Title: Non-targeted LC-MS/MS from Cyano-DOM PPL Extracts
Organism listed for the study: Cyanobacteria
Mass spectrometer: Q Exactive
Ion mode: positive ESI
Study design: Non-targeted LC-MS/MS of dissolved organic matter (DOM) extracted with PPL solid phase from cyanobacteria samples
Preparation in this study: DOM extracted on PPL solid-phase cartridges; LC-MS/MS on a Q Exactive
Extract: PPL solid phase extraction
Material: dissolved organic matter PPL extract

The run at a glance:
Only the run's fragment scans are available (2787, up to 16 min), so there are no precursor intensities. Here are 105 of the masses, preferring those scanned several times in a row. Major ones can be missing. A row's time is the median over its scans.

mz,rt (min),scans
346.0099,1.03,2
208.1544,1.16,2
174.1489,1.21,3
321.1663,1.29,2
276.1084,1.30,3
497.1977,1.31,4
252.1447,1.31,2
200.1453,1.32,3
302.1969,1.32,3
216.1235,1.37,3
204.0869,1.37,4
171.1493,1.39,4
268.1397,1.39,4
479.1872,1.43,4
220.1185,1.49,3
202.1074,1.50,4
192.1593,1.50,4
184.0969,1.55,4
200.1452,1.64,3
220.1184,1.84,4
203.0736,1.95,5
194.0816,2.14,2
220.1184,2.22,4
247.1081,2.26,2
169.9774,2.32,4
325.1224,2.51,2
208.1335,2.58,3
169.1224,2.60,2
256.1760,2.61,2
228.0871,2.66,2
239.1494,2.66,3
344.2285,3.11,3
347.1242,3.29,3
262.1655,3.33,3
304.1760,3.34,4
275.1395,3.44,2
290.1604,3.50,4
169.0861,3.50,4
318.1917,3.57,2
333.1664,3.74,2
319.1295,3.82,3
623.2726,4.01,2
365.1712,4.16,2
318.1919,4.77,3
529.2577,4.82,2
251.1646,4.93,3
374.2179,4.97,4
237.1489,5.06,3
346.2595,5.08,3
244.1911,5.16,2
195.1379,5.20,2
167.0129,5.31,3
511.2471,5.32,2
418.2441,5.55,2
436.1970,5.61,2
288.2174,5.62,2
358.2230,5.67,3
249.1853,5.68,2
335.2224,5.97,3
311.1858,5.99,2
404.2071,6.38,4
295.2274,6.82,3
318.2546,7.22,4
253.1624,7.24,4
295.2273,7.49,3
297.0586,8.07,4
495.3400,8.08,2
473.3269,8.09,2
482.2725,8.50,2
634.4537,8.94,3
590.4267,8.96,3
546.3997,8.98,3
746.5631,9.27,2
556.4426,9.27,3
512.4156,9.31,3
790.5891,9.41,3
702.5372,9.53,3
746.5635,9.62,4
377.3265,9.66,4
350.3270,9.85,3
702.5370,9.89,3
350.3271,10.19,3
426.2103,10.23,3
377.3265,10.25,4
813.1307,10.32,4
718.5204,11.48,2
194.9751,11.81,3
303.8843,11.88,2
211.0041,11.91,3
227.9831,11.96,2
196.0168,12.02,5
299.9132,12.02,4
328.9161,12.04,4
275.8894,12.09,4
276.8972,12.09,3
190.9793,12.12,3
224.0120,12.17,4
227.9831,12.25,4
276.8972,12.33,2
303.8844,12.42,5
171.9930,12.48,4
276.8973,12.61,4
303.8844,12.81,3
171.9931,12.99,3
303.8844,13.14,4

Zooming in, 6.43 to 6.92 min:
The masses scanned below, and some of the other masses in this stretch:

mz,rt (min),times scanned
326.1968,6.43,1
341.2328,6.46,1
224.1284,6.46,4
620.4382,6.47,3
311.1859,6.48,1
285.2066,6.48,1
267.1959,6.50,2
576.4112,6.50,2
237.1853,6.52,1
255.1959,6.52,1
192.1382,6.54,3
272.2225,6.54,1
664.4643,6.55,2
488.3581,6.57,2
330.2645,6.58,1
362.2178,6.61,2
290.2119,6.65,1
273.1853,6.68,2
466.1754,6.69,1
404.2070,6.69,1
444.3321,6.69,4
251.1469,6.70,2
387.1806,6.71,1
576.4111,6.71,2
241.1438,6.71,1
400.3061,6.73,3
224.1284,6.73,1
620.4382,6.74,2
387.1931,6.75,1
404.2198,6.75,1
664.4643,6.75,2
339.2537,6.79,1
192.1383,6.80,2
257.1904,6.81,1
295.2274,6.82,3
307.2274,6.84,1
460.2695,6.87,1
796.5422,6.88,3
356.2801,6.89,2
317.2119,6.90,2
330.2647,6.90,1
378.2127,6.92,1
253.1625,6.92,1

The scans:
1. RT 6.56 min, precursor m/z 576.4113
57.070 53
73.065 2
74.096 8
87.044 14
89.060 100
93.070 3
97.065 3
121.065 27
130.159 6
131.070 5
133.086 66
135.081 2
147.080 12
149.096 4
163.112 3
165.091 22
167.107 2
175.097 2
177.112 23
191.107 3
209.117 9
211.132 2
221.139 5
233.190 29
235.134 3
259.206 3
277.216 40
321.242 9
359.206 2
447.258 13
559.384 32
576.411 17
The ion is C30H58NO9+.
Fragment ions:
  57.070: C4H9+
  87.044: C4H7O2+
  89.060: C4H9O2+
  121.065: C8H9O+
  131.070: C6H11O3+
  133.086: C6H13O3+
  147.080: C10H11O+
  149.096: C10H13O+
  165.091: C10H13O2+
  177.112: C8H17O4+
  209.117: C12H17O3+
  221.139: C10H21O5+
  233.190: C16H25O+
  277.216: C18H29O2+
  447.258: C22H39O9+
  559.384: C30H55O9+ (NH3 lost)
  576.411: C30H58NO9+ precursor

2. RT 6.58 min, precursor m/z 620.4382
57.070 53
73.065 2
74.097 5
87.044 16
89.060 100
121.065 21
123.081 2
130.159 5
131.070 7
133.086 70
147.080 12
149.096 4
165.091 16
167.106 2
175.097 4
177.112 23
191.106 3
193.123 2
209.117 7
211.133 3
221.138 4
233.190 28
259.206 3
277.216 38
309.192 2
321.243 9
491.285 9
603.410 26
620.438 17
The ion is C32H62NO10+.
Fragment ions:
  57.070: C4H9+
  87.044: C4H7O2+
  89.060: C4H9O2+
  121.065: C8H9O+
  131.070: C6H11O3+
  133.086: C6H13O3+
  147.080: C10H11O+
  149.096: C10H13O+
  165.091: C10H13O2+
  177.112: C8H17O4+
  209.117: C12H17O3+
  221.138: C10H21O5+
  233.190: C16H25O+
  277.216: C18H29O2+
  321.243: C20H33O3+
  491.285: C24H43O10+
  603.410: C32H59O10+ (NH3 lost)
  620.438: C32H62NO10+ precursor

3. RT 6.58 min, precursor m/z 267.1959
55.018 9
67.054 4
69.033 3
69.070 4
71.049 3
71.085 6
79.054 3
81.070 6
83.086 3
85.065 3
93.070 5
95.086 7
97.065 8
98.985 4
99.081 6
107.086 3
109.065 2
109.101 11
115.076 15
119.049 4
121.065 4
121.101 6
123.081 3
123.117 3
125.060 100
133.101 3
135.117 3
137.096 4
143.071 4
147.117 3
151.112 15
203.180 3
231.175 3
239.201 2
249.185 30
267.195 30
The ion is C16H27O3+.
Fragment ions:
  55.018: C3H3O+
  69.070: C5H9+
  71.085: C5H11+
  81.070: C6H9+
  93.070: C7H9+
  95.086: C7H11+
  97.065: C6H9O+
  99.081: C6H11O+
  109.101: C8H13+
  115.076: C6H11O2+
  121.101: C9H13+
  125.060: C7H9O2+
  137.096: C9H13O+
  151.112: C10H15O+
  249.185: C16H25O2+ (H2O lost)
  267.195: C16H27O3+ precursor

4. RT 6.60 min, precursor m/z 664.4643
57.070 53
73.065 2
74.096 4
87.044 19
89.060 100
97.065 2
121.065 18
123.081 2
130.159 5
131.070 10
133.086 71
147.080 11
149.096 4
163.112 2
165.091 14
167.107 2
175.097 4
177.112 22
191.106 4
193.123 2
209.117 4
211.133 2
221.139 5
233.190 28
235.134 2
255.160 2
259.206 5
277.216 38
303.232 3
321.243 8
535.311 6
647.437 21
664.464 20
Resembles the [M+NH4]+ spectrum of Nonoxynol-9 (CCCCCCCCCc1ccc(OCCOCCOCCOCCOCCOCCOCCOCCOCCO)cc1, m/z 634.4525); the precursor differs by +CH2O. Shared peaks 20, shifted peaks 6. Likely C34H62O11, observed as [M+NH4]+. The link is tentative.
Fragment ions:
  57.070: C4H9+
  87.044: C4H7O2+
  89.060: C4H9O2+
  121.065: C8H9O+
  123.081: C8H11O+
  131.070: C6H11O3+
  133.086: C6H13O3+
  147.080: C10H11O+
  149.096: C10H13O+
  163.112: C11H15O+
  165.091: C10H13O2+
  175.097: C8H15O4+
  177.112: C8H17O4+
  191.106: C12H15O2+
  193.123: C12H17O2+
  209.117: C12H17O3+
  211.133: C12H19O3+
  221.139: C10H21O5+
  277.216: C18H29O2+
  303.232: C20H31O2+
  321.243: C20H33O3+
  647.437: C34H63O11+ (NH3 lost)
  664.464: C34H66NO11+ precursor

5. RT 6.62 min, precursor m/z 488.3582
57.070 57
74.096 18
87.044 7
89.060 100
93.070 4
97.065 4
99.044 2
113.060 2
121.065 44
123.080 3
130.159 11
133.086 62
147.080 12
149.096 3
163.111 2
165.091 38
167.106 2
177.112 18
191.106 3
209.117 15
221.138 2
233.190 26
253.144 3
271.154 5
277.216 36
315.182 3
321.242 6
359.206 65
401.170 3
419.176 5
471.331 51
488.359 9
The ion is C26H50NO7+. Class: Benzene and substituted derivatives.
Fragment ions:
  57.070: C4H9+
  87.044: C4H7O2+
  97.065: C6H9O+
  121.065: C8H9O+
  147.080: C10H11O+
  165.091: C10H13O2+
  209.117: C12H17O3+
  233.190: C16H25O+
  271.154: C14H23O5+
  359.206: C18H31O7+
  471.331: C26H47O7+ (NH3 lost)
  488.359: C26H50NO7+ precursor

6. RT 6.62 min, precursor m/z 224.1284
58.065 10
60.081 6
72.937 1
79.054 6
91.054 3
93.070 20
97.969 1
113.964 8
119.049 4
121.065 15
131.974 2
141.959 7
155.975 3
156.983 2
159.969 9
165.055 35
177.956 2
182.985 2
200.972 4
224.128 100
The ion is C12H18NO3+.
Fragment ions:
  58.065: C3H8N+
  60.081: C3H10N+
  79.054: C6H7+
  91.054: C7H7+
  93.070: C7H9+
  119.049: C8H7O+
  121.065: C8H9O+
  165.055: C9H9O3+ (C3H9N lost)
  224.128: C12H18NO3+ precursor

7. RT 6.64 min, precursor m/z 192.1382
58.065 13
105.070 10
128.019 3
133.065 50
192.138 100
The ion is C12H18NO+.
Fragment ions:
  58.065: C3H8N+
  105.070: C8H9+ (C4H9NO lost)
  133.065: C9H9O+ (C3H9N lost)
  192.138: C12H18NO+ precursor

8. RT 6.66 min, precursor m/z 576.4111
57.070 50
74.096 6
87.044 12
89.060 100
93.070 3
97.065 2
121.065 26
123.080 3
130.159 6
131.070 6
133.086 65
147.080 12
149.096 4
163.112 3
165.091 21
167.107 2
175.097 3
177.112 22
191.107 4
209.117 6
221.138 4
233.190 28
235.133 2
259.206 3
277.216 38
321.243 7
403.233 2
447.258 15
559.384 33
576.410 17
The ion is C30H58NO9+.
Fragment ions:
  57.070: C4H9+
  87.044: C4H7O2+
  89.060: C4H9O2+
  121.065: C8H9O+
  131.070: C6H11O3+
  133.086: C6H13O3+
  147.080: C10H11O+
  165.091: C10H13O2+
  177.112: C8H17O4+
  209.117: C12H17O3+
  221.138: C10H21O5+
  233.190: C16H25O+
  277.216: C18H29O2+
  447.258: C22H39O9+
  559.384: C30H55O9+ (NH3 lost)
  576.410: C30H58NO9+ precursor

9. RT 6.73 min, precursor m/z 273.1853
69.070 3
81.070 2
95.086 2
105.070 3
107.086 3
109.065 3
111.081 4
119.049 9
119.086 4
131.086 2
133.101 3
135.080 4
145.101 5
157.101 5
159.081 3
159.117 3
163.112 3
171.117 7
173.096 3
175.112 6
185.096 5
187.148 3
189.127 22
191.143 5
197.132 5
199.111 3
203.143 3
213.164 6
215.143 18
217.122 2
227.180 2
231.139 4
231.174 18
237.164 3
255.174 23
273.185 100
C18H25O2+; most likely C18H24O2 as [M+H]+. No structure assigned.
Chance of each structure for C18H24O2 [M+H]+:
  4-oxo-beta-apo-13-carotenone, CC(=O)C=CC=C(C)C=CC1=C(C)C(=O)CCC1(C)C 30%
  other 70%
Fragment ions:
  69.070: C5H9+
  81.070: C6H9+
  95.086: C7H11+
  105.070: C8H9+
  107.086: C8H11+
  109.065: C7H9O+
  111.081: C7H11O+
  119.049: C8H7O+
  119.086: C9H11+
  131.086: C10H11+
  133.101: C10H13+
  135.080: C9H11O+
  145.101: C11H13+
  157.101: C12H13+
  159.081: C11H11O+
  159.117: C12H15+
  163.112: C11H15O+
  171.117: C13H15+
  173.096: C12H13O+
  175.112: C12H15O+ (C6H10O lost)
  185.096: C13H13O+ (C5H12O lost)
  187.148: C14H19+ (C4H6O2 lost)
  189.127: C13H17O+ (C5H8O lost)
  191.143: C13H19O+ (C5H6O lost)
  197.132: C15H17+ (C3H8O2 lost)
  199.111: C14H15O+ (C4H10O lost)
  203.143: C14H19O+ (C4H6O lost)
  213.164: C16H21+ (C2H4O2 lost)
  215.143: C15H19O+ (C3H6O lost)
  217.122: C14H17O2+ (C4H8 lost)
  227.180: C17H23+ (CH2O2 lost)
  231.139: C15H19O2+ (C3H6 lost)
  231.174: C16H23O+ (C2H2O lost)
  237.164: C18H21+ (2 H2O lost)
  255.174: C18H23O+ (H2O lost)
  273.185: C18H25O2+ precursor

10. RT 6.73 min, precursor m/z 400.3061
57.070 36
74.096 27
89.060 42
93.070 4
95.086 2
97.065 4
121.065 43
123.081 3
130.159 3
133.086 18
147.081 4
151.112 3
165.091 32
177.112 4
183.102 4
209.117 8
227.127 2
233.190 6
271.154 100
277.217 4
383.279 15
The ion is C22H42NO5+. Class: Benzene and substituted derivatives.
Fragment ions:
  57.070: C4H9+
  121.065: C8H9O+
  147.081: C10H11O+
  165.091: C10H13O2+
  209.117: C12H17O3+
  271.154: C14H23O5+
  383.279: C22H39O5+ (NH3 lost)

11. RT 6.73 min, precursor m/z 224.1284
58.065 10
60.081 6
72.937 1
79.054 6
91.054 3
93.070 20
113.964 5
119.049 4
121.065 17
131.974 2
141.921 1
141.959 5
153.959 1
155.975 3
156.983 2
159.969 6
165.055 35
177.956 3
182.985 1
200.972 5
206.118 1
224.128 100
The ion is C12H18NO3+.
Fragment ions:
  58.065: C3H8N+
  60.081: C3H10N+
  79.054: C6H7+
  91.054: C7H7+
  93.070: C7H9+
  119.049: C8H7O+
  121.065: C8H9O+
  165.055: C9H9O3+ (C3H9N lost)
  224.128: C12H18NO3+ precursor

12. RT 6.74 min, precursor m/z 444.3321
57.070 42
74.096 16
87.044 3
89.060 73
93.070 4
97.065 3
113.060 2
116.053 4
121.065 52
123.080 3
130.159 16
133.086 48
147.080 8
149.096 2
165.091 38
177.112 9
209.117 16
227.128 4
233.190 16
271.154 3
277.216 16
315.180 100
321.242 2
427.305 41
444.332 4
The ion is C24H46NO6+. Class: Benzene and substituted derivatives.
Fragment ions:
  57.070: C4H9+
  93.070: C7H9+
  121.065: C8H9O+
  147.080: C10H11O+
  165.091: C10H13O2+
  209.117: C12H17O3+
  233.190: C16H25O+
  315.180: C16H27O6+
  427.305: C24H43O6+ (NH3 lost)
  444.332: C24H46NO6+ precursor

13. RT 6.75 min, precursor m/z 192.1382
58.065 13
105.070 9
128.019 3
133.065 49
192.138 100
The ion is C12H18NO+.
Fragment ions:
  58.065: C3H8N+
  105.070: C8H9+ (C4H9NO lost)
  133.065: C9H9O+ (C3H9N lost)
  192.138: C12H18NO+ precursor

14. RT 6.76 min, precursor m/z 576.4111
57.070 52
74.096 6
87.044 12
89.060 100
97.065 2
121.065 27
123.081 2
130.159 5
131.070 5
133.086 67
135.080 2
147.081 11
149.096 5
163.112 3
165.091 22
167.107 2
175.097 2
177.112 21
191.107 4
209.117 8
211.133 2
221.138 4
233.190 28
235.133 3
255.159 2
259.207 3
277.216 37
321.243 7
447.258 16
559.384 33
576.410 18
The ion is C30H58NO9+.
Fragment ions:
  57.070: C4H9+
  87.044: C4H7O2+
  89.060: C4H9O2+
  121.065: C8H9O+
  131.070: C6H11O3+
  133.086: C6H13O3+
  147.081: C10H11O+
  149.096: C10H13O+
  165.091: C10H13O2+
  177.112: C8H17O4+
  209.117: C12H17O3+
  221.138: C10H21O5+
  233.190: C16H25O+
  277.216: C18H29O2+
  447.258: C22H39O9+
  559.384: C30H55O9+ (NH3 lost)
  576.410: C30H58NO9+ precursor

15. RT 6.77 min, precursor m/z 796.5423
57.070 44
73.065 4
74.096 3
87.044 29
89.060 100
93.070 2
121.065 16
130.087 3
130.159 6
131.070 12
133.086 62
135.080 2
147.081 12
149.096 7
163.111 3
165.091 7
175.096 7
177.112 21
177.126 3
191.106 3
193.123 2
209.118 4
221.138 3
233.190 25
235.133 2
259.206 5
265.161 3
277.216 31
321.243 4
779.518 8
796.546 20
C40H78NO14+; most likely C40H74O14 as [M+NH4]+. No structure assigned.
Chance of each structure for C40H74O14 [M+NH4]+:
  Triton X-100.13, CC(C)(C)CC(C)(C)c1ccc(OCCOCCOCCOCCOCCOCCOCCOCCOCCOCCOCCOCCOCCO)cc1 48%
  CCCCCCCCc1ccc(OCCOCCOCCOCCOCCOCCOCCOCCOCCOCCOCCOCCOCCO)cc1 15%
  other 37%
Fragment ions:
  57.070: C4H9+
  73.065: C4H9O+
  87.044: C4H7O2+
  89.060: C4H9O2+
  121.065: C8H9O+
  131.070: C6H11O3+
  133.086: C6H13O3+
  147.081: C10H11O+
  149.096: C10H13O+
  165.091: C10H13O2+
  175.096: C8H15O4+
  177.112: C8H17O4+
  233.190: C16H25O+
  259.206: C18H27O+
  277.216: C18H29O2+
  321.243: C20H33O3+
  779.518: C40H75O14+ (NH3 lost)
  796.546: C40H78NO14+ precursor

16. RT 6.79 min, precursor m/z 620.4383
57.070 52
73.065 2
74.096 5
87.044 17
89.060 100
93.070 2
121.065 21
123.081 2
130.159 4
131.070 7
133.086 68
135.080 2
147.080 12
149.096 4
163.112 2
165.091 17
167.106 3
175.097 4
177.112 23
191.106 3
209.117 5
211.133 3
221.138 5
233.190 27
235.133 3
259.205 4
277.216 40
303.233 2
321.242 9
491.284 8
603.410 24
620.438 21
Level 3: related to the [M+NH4]+ ion of Nonoxynol-9, CCCCCCCCCc1ccc(OCCOCCOCCOCCOCCOCCOCCOCCOCCO)cc1, with -CH2 (-14.0157 Da). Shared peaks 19, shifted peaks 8. So [M+NH4]+ of C32H58O10. Most simply one CH2 fewer (demethylated form or lower homolog), position undetermined. Treat the relationship as a lead only.
Fragment ions:
  57.070: C4H9+
  87.044: C4H7O2+
  89.060: C4H9O2+
  93.070: C7H9+
  121.065: C8H9O+
  131.070: C6H11O3+
  133.086: C6H13O3+
  135.080: C9H11O+
  147.080: C10H11O+
  149.096: C10H13O+
  163.112: C11H15O+
  165.091: C10H13O2+
  175.097: C8H15O4+
  177.112: C8H17O4+
  191.106: C12H15O2+
  209.117: C12H17O3+
  211.133: C12H19O3+
  221.138: C10H21O5+
  233.190: C16H25O+
  259.205: C18H27O+
  277.216: C18H29O2+
  321.242: C20H33O3+
  491.284: C24H43O10+
  603.410: C32H59O10+ (NH3 lost)
  620.438: C32H62NO10+ precursor

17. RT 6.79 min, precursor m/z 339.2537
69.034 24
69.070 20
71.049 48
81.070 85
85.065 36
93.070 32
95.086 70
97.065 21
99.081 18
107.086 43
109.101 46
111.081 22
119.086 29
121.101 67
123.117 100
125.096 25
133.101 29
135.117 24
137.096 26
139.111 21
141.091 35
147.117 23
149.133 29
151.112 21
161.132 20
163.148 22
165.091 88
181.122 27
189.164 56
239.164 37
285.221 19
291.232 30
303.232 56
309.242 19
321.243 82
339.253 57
The ion is C20H35O4+.
Fragment ions:
  69.034: C4H5O+
  69.070: C5H9+
  71.049: C4H7O+
  81.070: C6H9+
  85.065: C5H9O+
  93.070: C7H9+
  95.086: C7H11+
  97.065: C6H9O+
  99.081: C6H11O+
  107.086: C8H11+
  109.101: C8H13+
  111.081: C7H11O+
  119.086: C9H11+
  121.101: C9H13+
  123.117: C9H15+
  125.096: C8H13O+
  133.101: C10H13+
  135.117: C10H15+
  137.096: C9H13O+
  139.111: C9H15O+
  141.091: C8H13O2+
  147.117: C11H15+
  149.133: C11H17+
  151.112: C10H15O+
  161.132: C12H17+
  163.148: C12H19+
  165.091: C10H13O2+
  181.122: C11H17O2+
  189.164: C14H21+
  239.164: C14H23O3+
  285.221: C20H29O+ (3 H2O lost)
  291.232: C19H31O2+ (CH4O2 lost)
  303.232: C20H31O2+ (2 H2O lost)
  309.242: C19H33O3+ (CH2O lost)
  321.243: C20H33O3+ (H2O lost)
  339.253: C20H35O4+ precursor

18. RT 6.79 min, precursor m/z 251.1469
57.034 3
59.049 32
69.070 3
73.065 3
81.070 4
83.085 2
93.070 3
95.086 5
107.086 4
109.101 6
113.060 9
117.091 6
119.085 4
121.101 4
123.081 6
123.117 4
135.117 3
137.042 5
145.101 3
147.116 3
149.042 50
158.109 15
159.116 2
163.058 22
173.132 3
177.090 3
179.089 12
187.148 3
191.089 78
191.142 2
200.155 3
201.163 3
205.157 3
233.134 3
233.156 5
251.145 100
The ion is C15H23OS+.
Fragment ions:
  59.049: C3H7O+
  81.070: C6H9+
  95.086: C7H11+
  107.086: C8H11+
  109.101: C8H13+
  119.085: C9H11+
  121.101: C9H13+
  123.081: C8H11O+
  123.117: C9H15+
  135.117: C10H15+
  137.042: C8H9S+
  149.042: C9H9S+
  158.109: C12H14+•
  163.058: C10H11S+ (C5H12O lost)
  179.089: C11H15S+ (C4H8O lost)
  191.089: C12H15S+ (C3H8O lost)
  251.145: C15H23OS+ precursor

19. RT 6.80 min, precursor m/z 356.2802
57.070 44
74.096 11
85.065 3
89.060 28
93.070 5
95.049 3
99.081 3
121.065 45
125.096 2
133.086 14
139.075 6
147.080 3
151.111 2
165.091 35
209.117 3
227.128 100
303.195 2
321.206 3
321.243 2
The ion is C20H38NO4+. Class: Benzene and substituted derivatives.
Fragment ions:
  57.070: C4H9+
  93.070: C7H9+
  121.065: C8H9O+
  139.075: C8H11O2+
  165.091: C10H13O2+
  227.128: C12H19O4+

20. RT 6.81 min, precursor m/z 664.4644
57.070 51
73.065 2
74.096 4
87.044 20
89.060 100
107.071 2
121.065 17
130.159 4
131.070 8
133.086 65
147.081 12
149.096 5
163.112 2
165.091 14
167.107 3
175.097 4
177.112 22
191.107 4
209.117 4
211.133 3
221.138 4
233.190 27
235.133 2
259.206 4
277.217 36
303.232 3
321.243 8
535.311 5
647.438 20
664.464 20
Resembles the [M+NH4]+ spectrum of Nonoxynol-9 (CCCCCCCCCc1ccc(OCCOCCOCCOCCOCCOCCOCCOCCOCCO)cc1, m/z 634.4525); the precursor differs by +CH2O. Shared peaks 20, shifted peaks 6. So [M+NH4]+ of C34H62O11. The scaffold is a hypothesis.
Fragment ions:
  57.070: C4H9+
  87.044: C4H7O2+
  89.060: C4H9O2+
  107.071: C4H11O3+
  121.065: C8H9O+
  131.070: C6H11O3+
  133.086: C6H13O3+
  147.081: C10H11O+
  149.096: C10H13O+
  163.112: C11H15O+
  165.091: C10H13O2+
  175.097: C8H15O4+
  177.112: C8H17O4+
  191.107: C12H15O2+
  209.117: C12H17O3+
  211.133: C12H19O3+
  221.138: C10H21O5+
  277.217: C18H29O2+
  303.232: C20H31O2+
  321.243: C20H33O3+
  647.438: C34H63O11+ (NH3 lost)
  664.464: C34H66NO11+ precursor

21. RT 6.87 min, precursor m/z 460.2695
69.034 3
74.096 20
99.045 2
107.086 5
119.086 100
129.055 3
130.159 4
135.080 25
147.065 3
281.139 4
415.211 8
Formula candidates: C26H38NO6+ 0.73. Under C26H38NO6+: fragment formulas: 415.211 C24H31O6+, 281.139 C15H21O5+, 135.080 C9H11O+, 119.086 C9H11+, 107.086 C8H11+, 74.096 C4H12N+. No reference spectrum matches.

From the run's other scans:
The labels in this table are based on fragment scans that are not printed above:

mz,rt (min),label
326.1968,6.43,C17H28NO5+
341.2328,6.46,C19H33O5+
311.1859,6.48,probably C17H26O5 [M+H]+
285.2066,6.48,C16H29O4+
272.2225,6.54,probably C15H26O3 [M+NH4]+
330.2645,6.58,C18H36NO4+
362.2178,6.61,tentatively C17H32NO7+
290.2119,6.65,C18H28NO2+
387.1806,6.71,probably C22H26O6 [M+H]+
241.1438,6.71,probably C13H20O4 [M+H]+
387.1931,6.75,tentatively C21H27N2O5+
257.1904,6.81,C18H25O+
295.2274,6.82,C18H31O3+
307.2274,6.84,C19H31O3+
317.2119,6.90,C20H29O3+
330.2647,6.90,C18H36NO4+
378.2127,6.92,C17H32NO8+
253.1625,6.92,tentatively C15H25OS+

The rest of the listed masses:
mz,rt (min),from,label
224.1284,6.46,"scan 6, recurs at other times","C12H18NO3+ (perhaps background, or a peak's tail)"
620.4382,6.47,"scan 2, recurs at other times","C32H62NO10+ (perhaps background, or a peak's tail)"
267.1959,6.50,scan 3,C16H27O3+
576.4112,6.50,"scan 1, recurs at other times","C30H58NO9+ (perhaps background, or a peak's tail)"
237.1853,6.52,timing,probably [M+H-H2O]+ of the molecule that gives 272.2225 (C15H26O3)
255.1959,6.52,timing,probably [M+H]+ of the molecule that gives 272.2225 (C15H26O3)
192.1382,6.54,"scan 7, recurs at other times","C12H18NO+ (perhaps background, or a peak's tail)"
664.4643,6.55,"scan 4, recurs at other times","probably C34H62O11 [M+NH4]+ (perhaps background, or a peak's tail)"
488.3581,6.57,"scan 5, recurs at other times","C26H50NO7+ (perhaps background, or a peak's tail)"
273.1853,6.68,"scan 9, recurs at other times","probably C18H24O2 [M+H]+ (perhaps background, or a peak's tail)"
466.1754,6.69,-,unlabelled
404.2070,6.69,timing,probably [M+NH4]+ of the molecule that gives 387.1806 (C22H26O6)
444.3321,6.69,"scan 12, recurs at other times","C24H46NO6+ (perhaps background, or a peak's tail)"
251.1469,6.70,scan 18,C15H23OS+
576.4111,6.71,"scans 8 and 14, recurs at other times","C30H58NO9+ (perhaps background, or a peak's tail)"
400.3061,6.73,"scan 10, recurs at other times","C22H42NO5+ (perhaps background, or a peak's tail)"
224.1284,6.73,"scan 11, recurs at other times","C12H18NO3+ (perhaps background, or a peak's tail)"
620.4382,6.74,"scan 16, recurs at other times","probably C32H58O10 [M+NH4]+ (perhaps background, or a peak's tail)"
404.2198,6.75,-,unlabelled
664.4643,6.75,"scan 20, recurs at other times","probably C34H62O11 [M+NH4]+ (perhaps background, or a peak's tail)"
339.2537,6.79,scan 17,C20H35O4+
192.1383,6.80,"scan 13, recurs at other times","C12H18NO+ (perhaps background, or a peak's tail)"
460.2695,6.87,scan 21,unlabelled
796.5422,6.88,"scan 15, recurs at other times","probably C40H74O14 [M+NH4]+ (perhaps background, or a peak's tail)"
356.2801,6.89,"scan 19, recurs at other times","C20H38NO4+ (perhaps background, or a peak's tail)"

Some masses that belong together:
- At 6.54 min, 3 masses probably come from one molecule, C15H26O3: 272.2225 [M+NH4]+, 255.1959 [M+H]+ and 237.1853 [M+H-H2O]+.
- At 6.71 min, 2 masses probably come from one molecule, C22H26O6: 387.1806 [M+H]+ and 404.2070 [M+NH4]+.